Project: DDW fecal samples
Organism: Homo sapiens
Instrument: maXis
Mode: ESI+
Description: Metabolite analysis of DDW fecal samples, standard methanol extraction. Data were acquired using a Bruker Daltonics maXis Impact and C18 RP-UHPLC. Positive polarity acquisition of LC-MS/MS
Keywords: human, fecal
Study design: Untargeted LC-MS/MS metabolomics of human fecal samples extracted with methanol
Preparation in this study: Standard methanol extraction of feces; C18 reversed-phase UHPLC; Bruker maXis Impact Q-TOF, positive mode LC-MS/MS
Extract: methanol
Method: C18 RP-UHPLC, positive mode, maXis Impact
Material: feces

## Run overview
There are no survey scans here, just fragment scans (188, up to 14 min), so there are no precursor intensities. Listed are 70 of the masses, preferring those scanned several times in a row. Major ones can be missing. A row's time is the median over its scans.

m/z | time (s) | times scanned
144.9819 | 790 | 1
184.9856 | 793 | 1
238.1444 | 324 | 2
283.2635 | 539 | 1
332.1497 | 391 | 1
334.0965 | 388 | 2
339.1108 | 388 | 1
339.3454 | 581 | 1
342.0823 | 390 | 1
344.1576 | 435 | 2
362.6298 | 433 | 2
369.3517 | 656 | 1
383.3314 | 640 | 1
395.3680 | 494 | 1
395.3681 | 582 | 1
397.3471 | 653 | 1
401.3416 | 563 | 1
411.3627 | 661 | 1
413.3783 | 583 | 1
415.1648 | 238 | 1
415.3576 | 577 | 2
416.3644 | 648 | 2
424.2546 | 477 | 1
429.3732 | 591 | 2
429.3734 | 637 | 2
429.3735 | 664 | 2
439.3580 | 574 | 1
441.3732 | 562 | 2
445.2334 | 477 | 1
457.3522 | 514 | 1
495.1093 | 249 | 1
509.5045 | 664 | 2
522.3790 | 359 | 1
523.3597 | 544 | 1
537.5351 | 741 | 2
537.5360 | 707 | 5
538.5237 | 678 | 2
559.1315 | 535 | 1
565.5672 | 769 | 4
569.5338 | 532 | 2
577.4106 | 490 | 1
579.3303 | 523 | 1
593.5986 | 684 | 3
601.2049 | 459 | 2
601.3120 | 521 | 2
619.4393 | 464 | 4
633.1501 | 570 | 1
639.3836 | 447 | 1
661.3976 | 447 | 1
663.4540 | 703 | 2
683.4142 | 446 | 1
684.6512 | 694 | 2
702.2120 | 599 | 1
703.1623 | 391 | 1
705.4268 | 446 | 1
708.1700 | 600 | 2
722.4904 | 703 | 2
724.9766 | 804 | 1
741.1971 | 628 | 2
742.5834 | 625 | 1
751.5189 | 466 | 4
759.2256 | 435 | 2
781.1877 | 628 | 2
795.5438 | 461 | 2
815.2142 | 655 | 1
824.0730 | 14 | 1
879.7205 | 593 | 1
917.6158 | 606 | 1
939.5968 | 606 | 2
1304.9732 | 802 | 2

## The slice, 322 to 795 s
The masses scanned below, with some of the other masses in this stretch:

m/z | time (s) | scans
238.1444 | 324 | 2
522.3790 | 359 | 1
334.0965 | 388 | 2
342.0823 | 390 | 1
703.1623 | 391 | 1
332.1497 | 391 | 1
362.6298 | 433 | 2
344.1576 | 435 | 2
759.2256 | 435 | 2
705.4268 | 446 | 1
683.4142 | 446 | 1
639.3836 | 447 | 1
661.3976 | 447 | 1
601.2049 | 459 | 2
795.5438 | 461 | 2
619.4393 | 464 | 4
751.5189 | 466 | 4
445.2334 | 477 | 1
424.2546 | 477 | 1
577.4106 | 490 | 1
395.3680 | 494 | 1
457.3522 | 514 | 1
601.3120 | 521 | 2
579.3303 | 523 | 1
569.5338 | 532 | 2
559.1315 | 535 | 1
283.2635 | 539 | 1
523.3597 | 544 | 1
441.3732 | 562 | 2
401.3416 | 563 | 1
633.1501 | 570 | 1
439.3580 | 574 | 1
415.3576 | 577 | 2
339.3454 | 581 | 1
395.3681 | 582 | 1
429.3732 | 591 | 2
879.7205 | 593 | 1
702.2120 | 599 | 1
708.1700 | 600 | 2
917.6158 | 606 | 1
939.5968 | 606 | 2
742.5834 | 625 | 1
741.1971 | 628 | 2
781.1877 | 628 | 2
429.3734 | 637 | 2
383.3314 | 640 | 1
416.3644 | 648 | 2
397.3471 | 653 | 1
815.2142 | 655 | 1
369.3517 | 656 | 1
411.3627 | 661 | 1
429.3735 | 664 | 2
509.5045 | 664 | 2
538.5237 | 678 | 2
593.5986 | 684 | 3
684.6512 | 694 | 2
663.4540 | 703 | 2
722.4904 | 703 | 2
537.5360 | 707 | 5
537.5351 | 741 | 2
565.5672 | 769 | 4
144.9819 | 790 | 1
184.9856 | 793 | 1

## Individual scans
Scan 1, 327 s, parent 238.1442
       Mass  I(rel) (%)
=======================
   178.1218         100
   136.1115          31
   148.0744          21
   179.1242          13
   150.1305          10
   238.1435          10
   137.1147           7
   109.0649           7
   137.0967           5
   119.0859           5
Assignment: Likely formula C13H19NO3 ([M+H]+, ion C13H20NO3+). Estimated probability 0.89.
Peaks: 238.1435 C13H20NO3+ (precursor); 178.1218 C11H16NO+ (C2H4O2 lost); 137.0967 C9H13O+ (C4H7NO2 lost); 136.1115 C9H14N+ (C4H6O3 lost); 119.0859 C9H11+ (C4H9NO3 lost); 109.0649 C7H9O+ (C6H11NO2 lost)

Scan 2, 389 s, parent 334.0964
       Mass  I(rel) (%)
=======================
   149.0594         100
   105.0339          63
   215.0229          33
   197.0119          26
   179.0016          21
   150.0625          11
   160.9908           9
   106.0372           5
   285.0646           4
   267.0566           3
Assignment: Formula candidates: C13H20NO7S+ 0.30.

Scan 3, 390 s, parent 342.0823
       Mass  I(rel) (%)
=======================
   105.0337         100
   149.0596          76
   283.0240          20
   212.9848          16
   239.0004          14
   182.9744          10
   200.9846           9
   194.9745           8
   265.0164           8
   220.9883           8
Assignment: Likely calcium adduct ion: CaC17H19N2OCl+. Estimated probability 0.55.

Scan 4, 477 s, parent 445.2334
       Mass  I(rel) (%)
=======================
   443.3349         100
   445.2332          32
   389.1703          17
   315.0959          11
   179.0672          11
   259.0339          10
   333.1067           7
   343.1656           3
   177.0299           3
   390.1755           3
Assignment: Tentative composition C20H39NaO7P+. Much of the strong signal is not assigned to this ion.

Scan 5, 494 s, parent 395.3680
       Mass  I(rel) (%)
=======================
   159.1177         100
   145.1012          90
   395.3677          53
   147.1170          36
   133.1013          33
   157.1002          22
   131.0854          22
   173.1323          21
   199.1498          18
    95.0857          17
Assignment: Tentative composition C29H47+. Estimated probability 0.88. Class: Steroids and steroid derivatives.
Possible structures (probability): 19% Ikshusterol, CCC(CCC(C)C1CCC2C3C(O)C=C4CC(O)CCC4(C)C3CCC12C)C(C)C as [M+H-2H2O]+; 4% Stigmast-4-ene-3,6-diol, CCC(CCC(C)C1CCC2C3CC(O)C4=CC(O)CCC4(C)C3CCC12C)C(C)C as [M+H-2H2O]+; 4% CCC(CCC(C)C1CCC2C3C=CC4=CC=CCC4(C)C3CCC12C)C(C)C as [M+H]+; 73% something else
Peaks: 395.3677 C29H47+ (precursor); 173.1323 C13H17+; 159.1177 C12H15+; 157.1002 C12H13+; 147.1170 C11H15+; 145.1012 C11H13+; 133.1013 C10H13+; 131.0854 C10H11+; 95.0857 C7H11+

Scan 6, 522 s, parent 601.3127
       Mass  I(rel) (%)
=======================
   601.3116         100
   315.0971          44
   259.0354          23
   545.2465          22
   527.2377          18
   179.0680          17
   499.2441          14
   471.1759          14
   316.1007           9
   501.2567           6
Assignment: Likely formula C28H51O10P ([M+Na]+, ion C28H51NaO10P+). Estimated probability 0.84.
Peaks: 601.3116 C28H51NaO10P+ (precursor); 545.2465 C24H43NaO10P+ (C4H8 lost); 527.2377 C24H41NaO9P+ (C4H10O lost); 501.2567 C23H43NaO8P+ (C5H8O2 lost); 471.1759 C20H33NaO9P+ (C8H18O lost); 179.0680 C8H12NaO3+

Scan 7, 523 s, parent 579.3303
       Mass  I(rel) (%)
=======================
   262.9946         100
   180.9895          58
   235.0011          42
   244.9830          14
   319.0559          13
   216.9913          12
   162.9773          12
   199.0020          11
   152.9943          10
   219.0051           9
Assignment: Appears at about the same time as scan 6, and together they fit one molecule, C28H51O10P, as [M+Na]+ there and [M+H]+ here. The ion is then C28H52O10P+.
Peaks: 262.9946 C8H8O8P+; 244.9830 C8H6O7P+; 219.0051 C7H8O6P+; 180.9895 C4H6O6P+; 152.9943 C3H6O5P+

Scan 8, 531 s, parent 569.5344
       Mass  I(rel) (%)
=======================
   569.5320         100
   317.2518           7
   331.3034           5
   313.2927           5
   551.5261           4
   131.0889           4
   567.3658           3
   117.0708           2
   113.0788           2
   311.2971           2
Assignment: Low-mass fragments fit 117.0708 C9H9+. Formula candidates: C36H73O2S+ 0.10.

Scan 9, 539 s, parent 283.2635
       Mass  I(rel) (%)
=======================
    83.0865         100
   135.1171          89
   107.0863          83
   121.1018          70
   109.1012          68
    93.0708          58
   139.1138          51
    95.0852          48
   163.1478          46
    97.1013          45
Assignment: Likely formula C18H34O2 ([M+H]+, ion C18H35O2+). A better scan would help confirm this. Estimated probability 0.80.
Peaks: 135.1171 C10H15+; 121.1018 C9H13+; 109.1012 C8H13+ (C10H22O2 lost); 107.0863 C8H11+; 97.1013 C7H13+ (C11H22O2 lost); 95.0852 C7H11+ (C11H24O2 lost); 93.0708 C7H9+; 83.0865 C6H11+

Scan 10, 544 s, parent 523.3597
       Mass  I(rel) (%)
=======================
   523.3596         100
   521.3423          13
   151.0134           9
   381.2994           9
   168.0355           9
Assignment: Tentative composition C28H52NaO7+. A better scan would help confirm this.

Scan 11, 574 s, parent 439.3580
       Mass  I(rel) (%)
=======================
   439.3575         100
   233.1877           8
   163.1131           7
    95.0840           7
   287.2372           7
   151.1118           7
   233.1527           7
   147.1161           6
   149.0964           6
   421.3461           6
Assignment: Likely formula C30H46O2 ([M+H]+, ion C30H47O2+). Estimated probability 0.77.
Possible structures for C30H46O2 [M+H]+ (probability): 6% CC1(CO)CCC2(C)CCC3(C)C(=CC(=O)C4C5(C)CC=CC(C)(C)C5CCC43C)C2C1; 5% Olean-12-ene-3,11-dione, CC1(C)CCC2(C)CCC3(C)C(=CC(=O)C4C5(C)CCC(=O)C(C)(C)C5CCC43C)C2C1; 4% CC1CCC2(C)CCC3(C)C(=CC(=O)C4C5(C)CCC(=O)C(C)(C)C5CCC43C)C2C1C; 85% something else
Peaks: 439.3575 C30H47O2+ (precursor); 421.3461 C30H45O+ (H2O lost); 287.2372 C20H31O+ (C10H16O lost); 233.1527 C15H21O2+; 151.1118 C10H15O+; 149.0964 C10H13O+; 147.1161 C11H15+

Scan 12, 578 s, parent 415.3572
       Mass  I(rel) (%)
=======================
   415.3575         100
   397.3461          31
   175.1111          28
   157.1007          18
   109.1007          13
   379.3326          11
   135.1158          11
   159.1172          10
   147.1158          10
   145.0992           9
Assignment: The ion is C28H47O2+. Estimated probability 0.96. Class: Steroids and steroid derivatives. A better scan would help confirm this.
Possible structures for C28H46O2 [M+H]+ (probability): 11% CC(C)=C(C)CCC(C)C1C(O)CC2C3CC=C4CC(O)CCC4(C)C3CCC21C; 4% C=C1C(O)CC(=CC=C2CCCC3(C)C2CCC3C(C)CCCC(C)(C)C)CC1O; 4% CC(C)CCCC(C)C1CCC2C3=CC=C4CC(O)C(C)C(O)C4(C)C3CCC21C; 81% something else
Peaks: 415.3575 C28H47O2+ (precursor); 397.3461 C28H45O+ (H2O lost); 175.1111 C12H15O+; 159.1172 C12H15+; 157.1007 C12H13+; 147.1158 C11H15+; 135.1158 C10H15+; 109.1007 C8H13+

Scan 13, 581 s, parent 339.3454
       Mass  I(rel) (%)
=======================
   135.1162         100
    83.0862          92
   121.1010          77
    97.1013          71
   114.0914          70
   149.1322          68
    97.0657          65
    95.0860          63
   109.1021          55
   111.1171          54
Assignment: Low-mass fragments fit 135.1162 C10H15+, 121.1010 C9H13+, 111.1171 C8H15+, 109.1021 C8H13+, 97.1013 C7H13+, 97.0657 C6H9O+, 95.0860 C7H11+, 83.0862 C6H11+.

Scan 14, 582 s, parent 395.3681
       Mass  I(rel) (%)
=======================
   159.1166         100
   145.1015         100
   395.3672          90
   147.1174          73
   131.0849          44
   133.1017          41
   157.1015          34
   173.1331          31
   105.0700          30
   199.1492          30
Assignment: Tentative composition C29H47+. Estimated probability 0.88. Class: Steroids and steroid derivatives.
Possible structures (probability): 19% Ikshusterol, CCC(CCC(C)C1CCC2C3C(O)C=C4CC(O)CCC4(C)C3CCC12C)C(C)C as [M+H-2H2O]+; 4% Stigmast-4-ene-3,6-diol, CCC(CCC(C)C1CCC2C3CC(O)C4=CC(O)CCC4(C)C3CCC12C)C(C)C as [M+H-2H2O]+; 4% CCC(CCC(C)C1CCC2C3C=CC4=CC=CCC4(C)C3CCC12C)C(C)C as [M+H]+; 73% something else
Peaks: 395.3672 C29H47+ (precursor); 199.1492 C15H19+ (C14H28 lost); 173.1331 C13H17+; 159.1166 C12H15+; 157.1015 C12H13+; 147.1174 C11H15+; 145.1015 C11H13+; 133.1017 C10H13+; 131.0849 C10H11+; 105.0700 C8H9+

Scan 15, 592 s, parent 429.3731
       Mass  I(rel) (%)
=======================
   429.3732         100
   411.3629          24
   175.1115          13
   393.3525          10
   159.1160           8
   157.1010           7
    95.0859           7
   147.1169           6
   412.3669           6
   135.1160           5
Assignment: Tentatively CCC(CCC(C)C1CCC2C3C(=O)C=C4CC(O)CCC4(C)C3CCC12C)C(C)C or a related isomer (C29H48O2, [M+H]+). Estimated probability 0.51. Class: Steroids and steroid derivatives.
Possible structures for C29H48O2 [M+H]+ (probability): 24% CCC(CCC(C)C1CCC2C3C(=O)C=C4CC(O)CCC4(C)C3CCC12C)C(C)C; 10% 6alpha-hydroxystigmast-4-en-3-one, CCC(CCC(C)C1CCC2C3CC(O)C4=CC(=O)CCC4(C)C3CCC12C)C(C)C; 5% CCC(CCC(C)C1CCC2C3C(C=O)=C4CC(O)CCC4(C)C3CCC12C)C(C)C; 61% something else
Peaks: 429.3732 C29H49O2+ (precursor); 411.3629 C29H47O+ (H2O lost); 393.3525 C29H45+ (2 H2O lost); 175.1115 C12H15O+; 159.1160 C12H15+; 157.1010 C12H13+; 147.1169 C11H15+; 135.1160 C10H15+; 95.0859 C7H11+

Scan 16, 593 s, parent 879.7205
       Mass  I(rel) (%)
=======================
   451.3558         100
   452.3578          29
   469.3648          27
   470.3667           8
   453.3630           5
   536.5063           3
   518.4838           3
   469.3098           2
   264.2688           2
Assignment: Elutes with scan 15, and the two masses fit one molecule, C29H48O2, as [M+H]+ there and [2M+Na]+ here. So this ion is probably C58H96NaO4+.

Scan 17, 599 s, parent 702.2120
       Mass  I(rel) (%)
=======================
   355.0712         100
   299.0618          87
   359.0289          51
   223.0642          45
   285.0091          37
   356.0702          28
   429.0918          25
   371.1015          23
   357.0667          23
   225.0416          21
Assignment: Reads as siloxane background ion. Estimated probability 0.95.

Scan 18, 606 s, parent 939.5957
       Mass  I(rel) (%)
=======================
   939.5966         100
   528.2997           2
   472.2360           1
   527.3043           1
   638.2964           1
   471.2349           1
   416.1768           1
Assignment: Tentatively CC(C)(C)c1cc(CCC(=O)OCC(CO)(COC(=O)CCc2cc(C(C)(C)C)c(O)c(C(C)(C)C)c2)COC(=O)CCc2cc(C(C)(C)C)c(O)c(C(C)(C)C)c2)cc(C(C)(C)C)c1O (C56H84O10, [M+Na]+). This ion alone may not settle the call. Estimated probability 0.54.

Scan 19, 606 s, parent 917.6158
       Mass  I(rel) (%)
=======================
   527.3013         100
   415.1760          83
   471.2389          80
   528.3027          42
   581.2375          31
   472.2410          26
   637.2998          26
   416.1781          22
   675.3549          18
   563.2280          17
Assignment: Elutes with scan 18, and the two masses fit one molecule, C56H84O10, as [M+Na]+ there and [M+H]+ here. Tentatively CC(C)(C)c1cc(CCC(=O)OCC(CO)(COC(=O)CCc2cc(C(C)(C)C)c(O)c(C(C)(C)C)c2)COC(=O)CCc2cc(C(C)(C)C)c(O)c(C(C)(C)C)c2)cc(C(C)(C)C)c1O (C56H84O10, [M+H]+). A better scan would help confirm this. Estimated probability 0.60.
Possible structures for C56H84O10 [M+H]+ (probability): 60% CC(C)(C)c1cc(CCC(=O)OCC(CO)(COC(=O)CCc2cc(C(C)(C)C)c(O)c(C(C)(C)C)c2)COC(=O)CCc2cc(C(C)(C)C)c(O)c(C(C)(C)C)c2)cc(C(C)(C)C)c1O; 40% something else
Peaks: 675.3549 C40H51O9+; 637.2998 C36H45O10+; 581.2375 C32H37O10+; 563.2280 C32H35O9+; 527.3013 C31H43O7+; 471.2389 C27H35O7+; 415.1760 C23H27O7+

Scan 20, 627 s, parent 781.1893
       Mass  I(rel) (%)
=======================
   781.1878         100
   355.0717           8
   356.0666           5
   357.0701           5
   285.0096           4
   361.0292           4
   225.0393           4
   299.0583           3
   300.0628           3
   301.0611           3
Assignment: Reads as siloxane background ion. Estimated probability 0.95.

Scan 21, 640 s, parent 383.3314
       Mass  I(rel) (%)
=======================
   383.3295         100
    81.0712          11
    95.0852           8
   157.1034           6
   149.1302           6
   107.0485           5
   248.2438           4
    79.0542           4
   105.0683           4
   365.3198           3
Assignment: The ion is C27H43O+.

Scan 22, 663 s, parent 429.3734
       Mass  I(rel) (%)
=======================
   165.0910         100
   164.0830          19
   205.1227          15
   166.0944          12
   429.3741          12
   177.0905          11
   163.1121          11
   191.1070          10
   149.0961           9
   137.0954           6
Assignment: Likely formula C29H48O2 ([M+H]+, ion C29H49O2+). Estimated probability 0.74. Class: Prenol lipids.
Peaks: 429.3741 C29H49O2+ (precursor); 205.1227 C13H17O2+; 191.1070 C12H15O2+; 177.0905 C11H13O2+; 165.0910 C10H13O2+; 164.0830 C10H12O2+•; 163.1121 C11H15O+; 149.0961 C10H13O+; 137.0954 C9H13O+

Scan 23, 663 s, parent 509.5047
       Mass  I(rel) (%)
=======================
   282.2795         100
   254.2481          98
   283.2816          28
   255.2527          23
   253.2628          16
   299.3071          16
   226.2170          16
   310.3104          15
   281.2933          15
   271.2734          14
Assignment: Tentatively N-[2-(tetradecanoylamino)ethyl]hexadecanamide, CCCCCCCCCCCCCCCC(=O)NCCNC(=O)CCCCCCCCCCCCC or a related isomer (C32H64N2O2, [M+H]+). Estimated probability 0.50. Class: Fatty Acyls.
Peaks: 310.3104 C20H40NO+ (C12H25NO lost); 299.3071 C18H39N2O+; 282.2795 C18H36NO+; 281.2933 C18H37N2+; 271.2734 C16H35N2O+; 254.2481 C16H32NO+; 253.2628 C16H33N2+; 226.2170 C14H28NO+

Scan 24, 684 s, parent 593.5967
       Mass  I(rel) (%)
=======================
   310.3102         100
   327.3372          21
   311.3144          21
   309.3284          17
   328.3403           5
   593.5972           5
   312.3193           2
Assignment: [M+H]+ of C38H76N2O2; probably CCCCCCCCCCCCCCCCCC(=O)NCCNC(=O)CCCCCCCCCCCCCCCCC or a near isomer. Estimated probability 0.75. Class: Fatty Acyls.
Peaks: 593.5972 C38H77N2O2+ (precursor); 327.3372 C20H43N2O+; 310.3102 C20H40NO+; 309.3284 C20H41N2+

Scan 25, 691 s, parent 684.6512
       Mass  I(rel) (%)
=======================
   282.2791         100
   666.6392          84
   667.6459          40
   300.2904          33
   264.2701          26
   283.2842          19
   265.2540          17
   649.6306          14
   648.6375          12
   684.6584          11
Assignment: Tentatively the lipid Cer 42:0;O4 (C42H85NO5, [M+H]+). Estimated probability 0.52.
Peaks: 666.6392 C42H84NO4+ (H2O lost); 300.2904 C18H38NO2+; 282.2791 C18H36NO+; 265.2540 C18H33O+; 264.2701 C18H34N+

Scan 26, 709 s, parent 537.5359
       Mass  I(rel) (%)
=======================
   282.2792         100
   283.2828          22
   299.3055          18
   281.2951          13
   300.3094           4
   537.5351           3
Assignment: Tentatively N-[2-(hexadecanoylamino)ethyl]hexadecanamide, CCCCCCCCCCCCCCCC(=O)NCCNC(=O)CCCCCCCCCCCCCCC or a related isomer (C34H68N2O2, [M+H]+). Estimated probability 0.54. Class: Fatty Acyls.
Peaks: 537.5351 C34H69N2O2+ (precursor); 299.3055 C18H39N2O+; 282.2792 C18H36NO+; 281.2951 C18H37N2+

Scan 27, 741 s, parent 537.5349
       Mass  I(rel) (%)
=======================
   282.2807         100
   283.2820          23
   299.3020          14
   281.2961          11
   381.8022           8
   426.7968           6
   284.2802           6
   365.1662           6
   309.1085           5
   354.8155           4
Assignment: Tentatively N-[2-(hexadecanoylamino)ethyl]hexadecanamide, CCCCCCCCCCCCCCCC(=O)NCCNC(=O)CCCCCCCCCCCCCCC or a related isomer (C34H68N2O2, [M+H]+). Estimated probability 0.64. Class: Fatty Acyls.
Peaks: 282.2807 C18H36NO+; 281.2961 C18H37N2+

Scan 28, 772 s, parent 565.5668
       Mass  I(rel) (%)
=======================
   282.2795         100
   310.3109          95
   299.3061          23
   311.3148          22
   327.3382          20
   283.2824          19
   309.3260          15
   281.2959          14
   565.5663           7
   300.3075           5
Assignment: [M+H]+ of C36H72N2O2; probably N-[2-(hexadecanoylamino)ethyl]octadecanamide, CCCCCCCCCCCCCCCCCC(=O)NCCNC(=O)CCCCCCCCCCCCCCC or a near isomer. Estimated probability 0.73. Class: Fatty Acyls.
Peaks: 565.5663 C36H73N2O2+ (precursor); 327.3382 C20H43N2O+; 310.3109 C20H40NO+; 309.3260 C20H41N2+; 299.3061 C18H39N2O+; 282.2795 C18H36NO+; 281.2959 C18H37N2+

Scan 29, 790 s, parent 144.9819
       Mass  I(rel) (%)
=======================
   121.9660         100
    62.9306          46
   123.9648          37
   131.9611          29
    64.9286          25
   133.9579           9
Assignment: Reads as inorganic or metal-containing ion. Estimated probability 0.80.

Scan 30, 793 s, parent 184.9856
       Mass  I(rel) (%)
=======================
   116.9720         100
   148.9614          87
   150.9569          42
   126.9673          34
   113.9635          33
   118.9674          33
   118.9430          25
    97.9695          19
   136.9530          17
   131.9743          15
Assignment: Reads as inorganic or metal-containing ion. Estimated probability 0.80.

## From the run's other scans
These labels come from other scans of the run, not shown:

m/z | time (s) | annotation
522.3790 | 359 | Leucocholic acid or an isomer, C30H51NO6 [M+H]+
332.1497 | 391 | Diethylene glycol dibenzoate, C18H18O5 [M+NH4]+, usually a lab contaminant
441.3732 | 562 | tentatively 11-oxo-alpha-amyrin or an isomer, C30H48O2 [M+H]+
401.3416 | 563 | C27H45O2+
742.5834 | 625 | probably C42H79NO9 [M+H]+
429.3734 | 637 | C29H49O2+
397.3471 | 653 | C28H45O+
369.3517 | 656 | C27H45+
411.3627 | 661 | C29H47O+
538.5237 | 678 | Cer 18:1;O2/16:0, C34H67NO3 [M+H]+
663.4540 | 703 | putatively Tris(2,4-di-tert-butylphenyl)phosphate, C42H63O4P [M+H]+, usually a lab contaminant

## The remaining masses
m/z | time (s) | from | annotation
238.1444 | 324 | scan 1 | probably C13H19NO3 [M+H]+
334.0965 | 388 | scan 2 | unlabelled
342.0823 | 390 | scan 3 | probably a calcium adduct ion
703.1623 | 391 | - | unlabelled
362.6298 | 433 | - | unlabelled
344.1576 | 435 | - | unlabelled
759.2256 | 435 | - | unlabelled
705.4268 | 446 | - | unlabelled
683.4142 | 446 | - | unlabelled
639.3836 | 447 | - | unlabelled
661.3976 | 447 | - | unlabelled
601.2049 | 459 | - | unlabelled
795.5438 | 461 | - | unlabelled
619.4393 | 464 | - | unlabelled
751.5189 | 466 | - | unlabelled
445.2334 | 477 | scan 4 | tentatively C20H39NaO7P+ (the spectrum may be mixed)
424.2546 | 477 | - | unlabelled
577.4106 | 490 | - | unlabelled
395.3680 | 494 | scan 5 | tentatively C29H47+
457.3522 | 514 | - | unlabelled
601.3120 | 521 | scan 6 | probably C28H51O10P [M+Na]+
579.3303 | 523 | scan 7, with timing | probably [M+H]+ of the molecule that gives 601.3120 (C28H51O10P)
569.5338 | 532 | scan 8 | unlabelled
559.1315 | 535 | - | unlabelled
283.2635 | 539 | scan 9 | probably C18H34O2 [M+H]+
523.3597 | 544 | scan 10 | tentatively C28H52NaO7+
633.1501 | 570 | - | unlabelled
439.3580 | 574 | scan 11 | probably C30H46O2 [M+H]+
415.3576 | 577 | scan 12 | probably C28H47O2+
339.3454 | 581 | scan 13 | unlabelled
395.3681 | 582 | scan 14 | tentatively C29H47+
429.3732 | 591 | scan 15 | tentatively CCC(CCC(C)C1CCC2C3C(=O)C=C4CC(O)CCC4(C)C3CCC12C)C(C)C or an isomer, C29H48O2 [M+H]+
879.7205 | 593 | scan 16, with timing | probably [2M+Na]+ of the molecule that gives 429.3732 (C29H48O2)
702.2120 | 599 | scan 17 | probably a siloxane background ion
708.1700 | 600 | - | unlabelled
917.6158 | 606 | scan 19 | tentatively CC(C)(C)c1cc(CCC(=O)OCC(CO)(COC(=O)CCc2cc(C(C)(C)C)c(O)c(C(C)(C)C)c2)COC(=O)CCc2cc(C(C)(C)C)c(O)c(C(C)(C)C)c2)cc(C(C)(C)C)c1O, C56H84O10 [M+H]+, usually a lab contaminant
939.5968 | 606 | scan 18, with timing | probably [M+Na]+ of the molecule that gives 917.6158 (C56H84O10), usually a lab contaminant
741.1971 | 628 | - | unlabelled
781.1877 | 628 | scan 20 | probably a siloxane background ion
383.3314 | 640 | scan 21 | probably C27H43O+
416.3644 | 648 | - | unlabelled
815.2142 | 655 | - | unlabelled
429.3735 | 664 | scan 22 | probably C29H48O2 [M+H]+
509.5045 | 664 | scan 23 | tentatively N-[2-(tetradecanoylamino)ethyl]hexadecanamide or an isomer, C32H64N2O2 [M+H]+, usually a lab contaminant
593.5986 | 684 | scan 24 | likely CCCCCCCCCCCCCCCCCC(=O)NCCNC(=O)CCCCCCCCCCCCCCCCC or an isomer, C38H76N2O2 [M+H]+, usually a lab contaminant
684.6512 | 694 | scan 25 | tentatively Cer 42:0;O4, C42H85NO5 [M+H]+
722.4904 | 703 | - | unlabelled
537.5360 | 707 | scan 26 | tentatively N-[2-(hexadecanoylamino)ethyl]hexadecanamide or an isomer, C34H68N2O2 [M+H]+, usually a lab contaminant
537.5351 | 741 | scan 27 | tentatively N-[2-(hexadecanoylamino)ethyl]hexadecanamide or an isomer, C34H68N2O2 [M+H]+, usually a lab contaminant
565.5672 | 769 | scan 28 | likely N-[2-(hexadecanoylamino)ethyl]octadecanamide or an isomer, C36H72N2O2 [M+H]+, usually a lab contaminant
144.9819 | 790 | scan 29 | probably an inorganic or metal-containing ion
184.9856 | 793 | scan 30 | probably an inorganic or metal-containing ion

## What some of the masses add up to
- At 521 s, 2 masses probably come from one molecule, C28H51O10P: 601.3120 [M+Na]+ and 579.3303 [M+H]+.
- At 591 s, 2 masses probably come from one molecule, tentatively CCC(CCC(C)C1CCC2C3C(=O)C=C4CC(O)CCC4(C)C3CCC12C)C(C)C or an isomer (C29H48O2): 429.3732 [M+H]+ and 879.7205 [2M+Na]+.
- At 606 s, 2 masses probably come from one molecule, tentatively CC(C)(C)c1cc(CCC(=O)OCC(CO)(COC(=O)CCc2cc(C(C)(C)C)c(O)c(C(C)(C)C)c2)COC(=O)CCc2cc(C(C)(C)C)c(O)c(C(C)(C)C)c2)cc(C(C)(C)C)c1O (C56H84O10), usually a lab contaminant: 917.6158 [M+H]+ and 939.5968 [M+Na]+.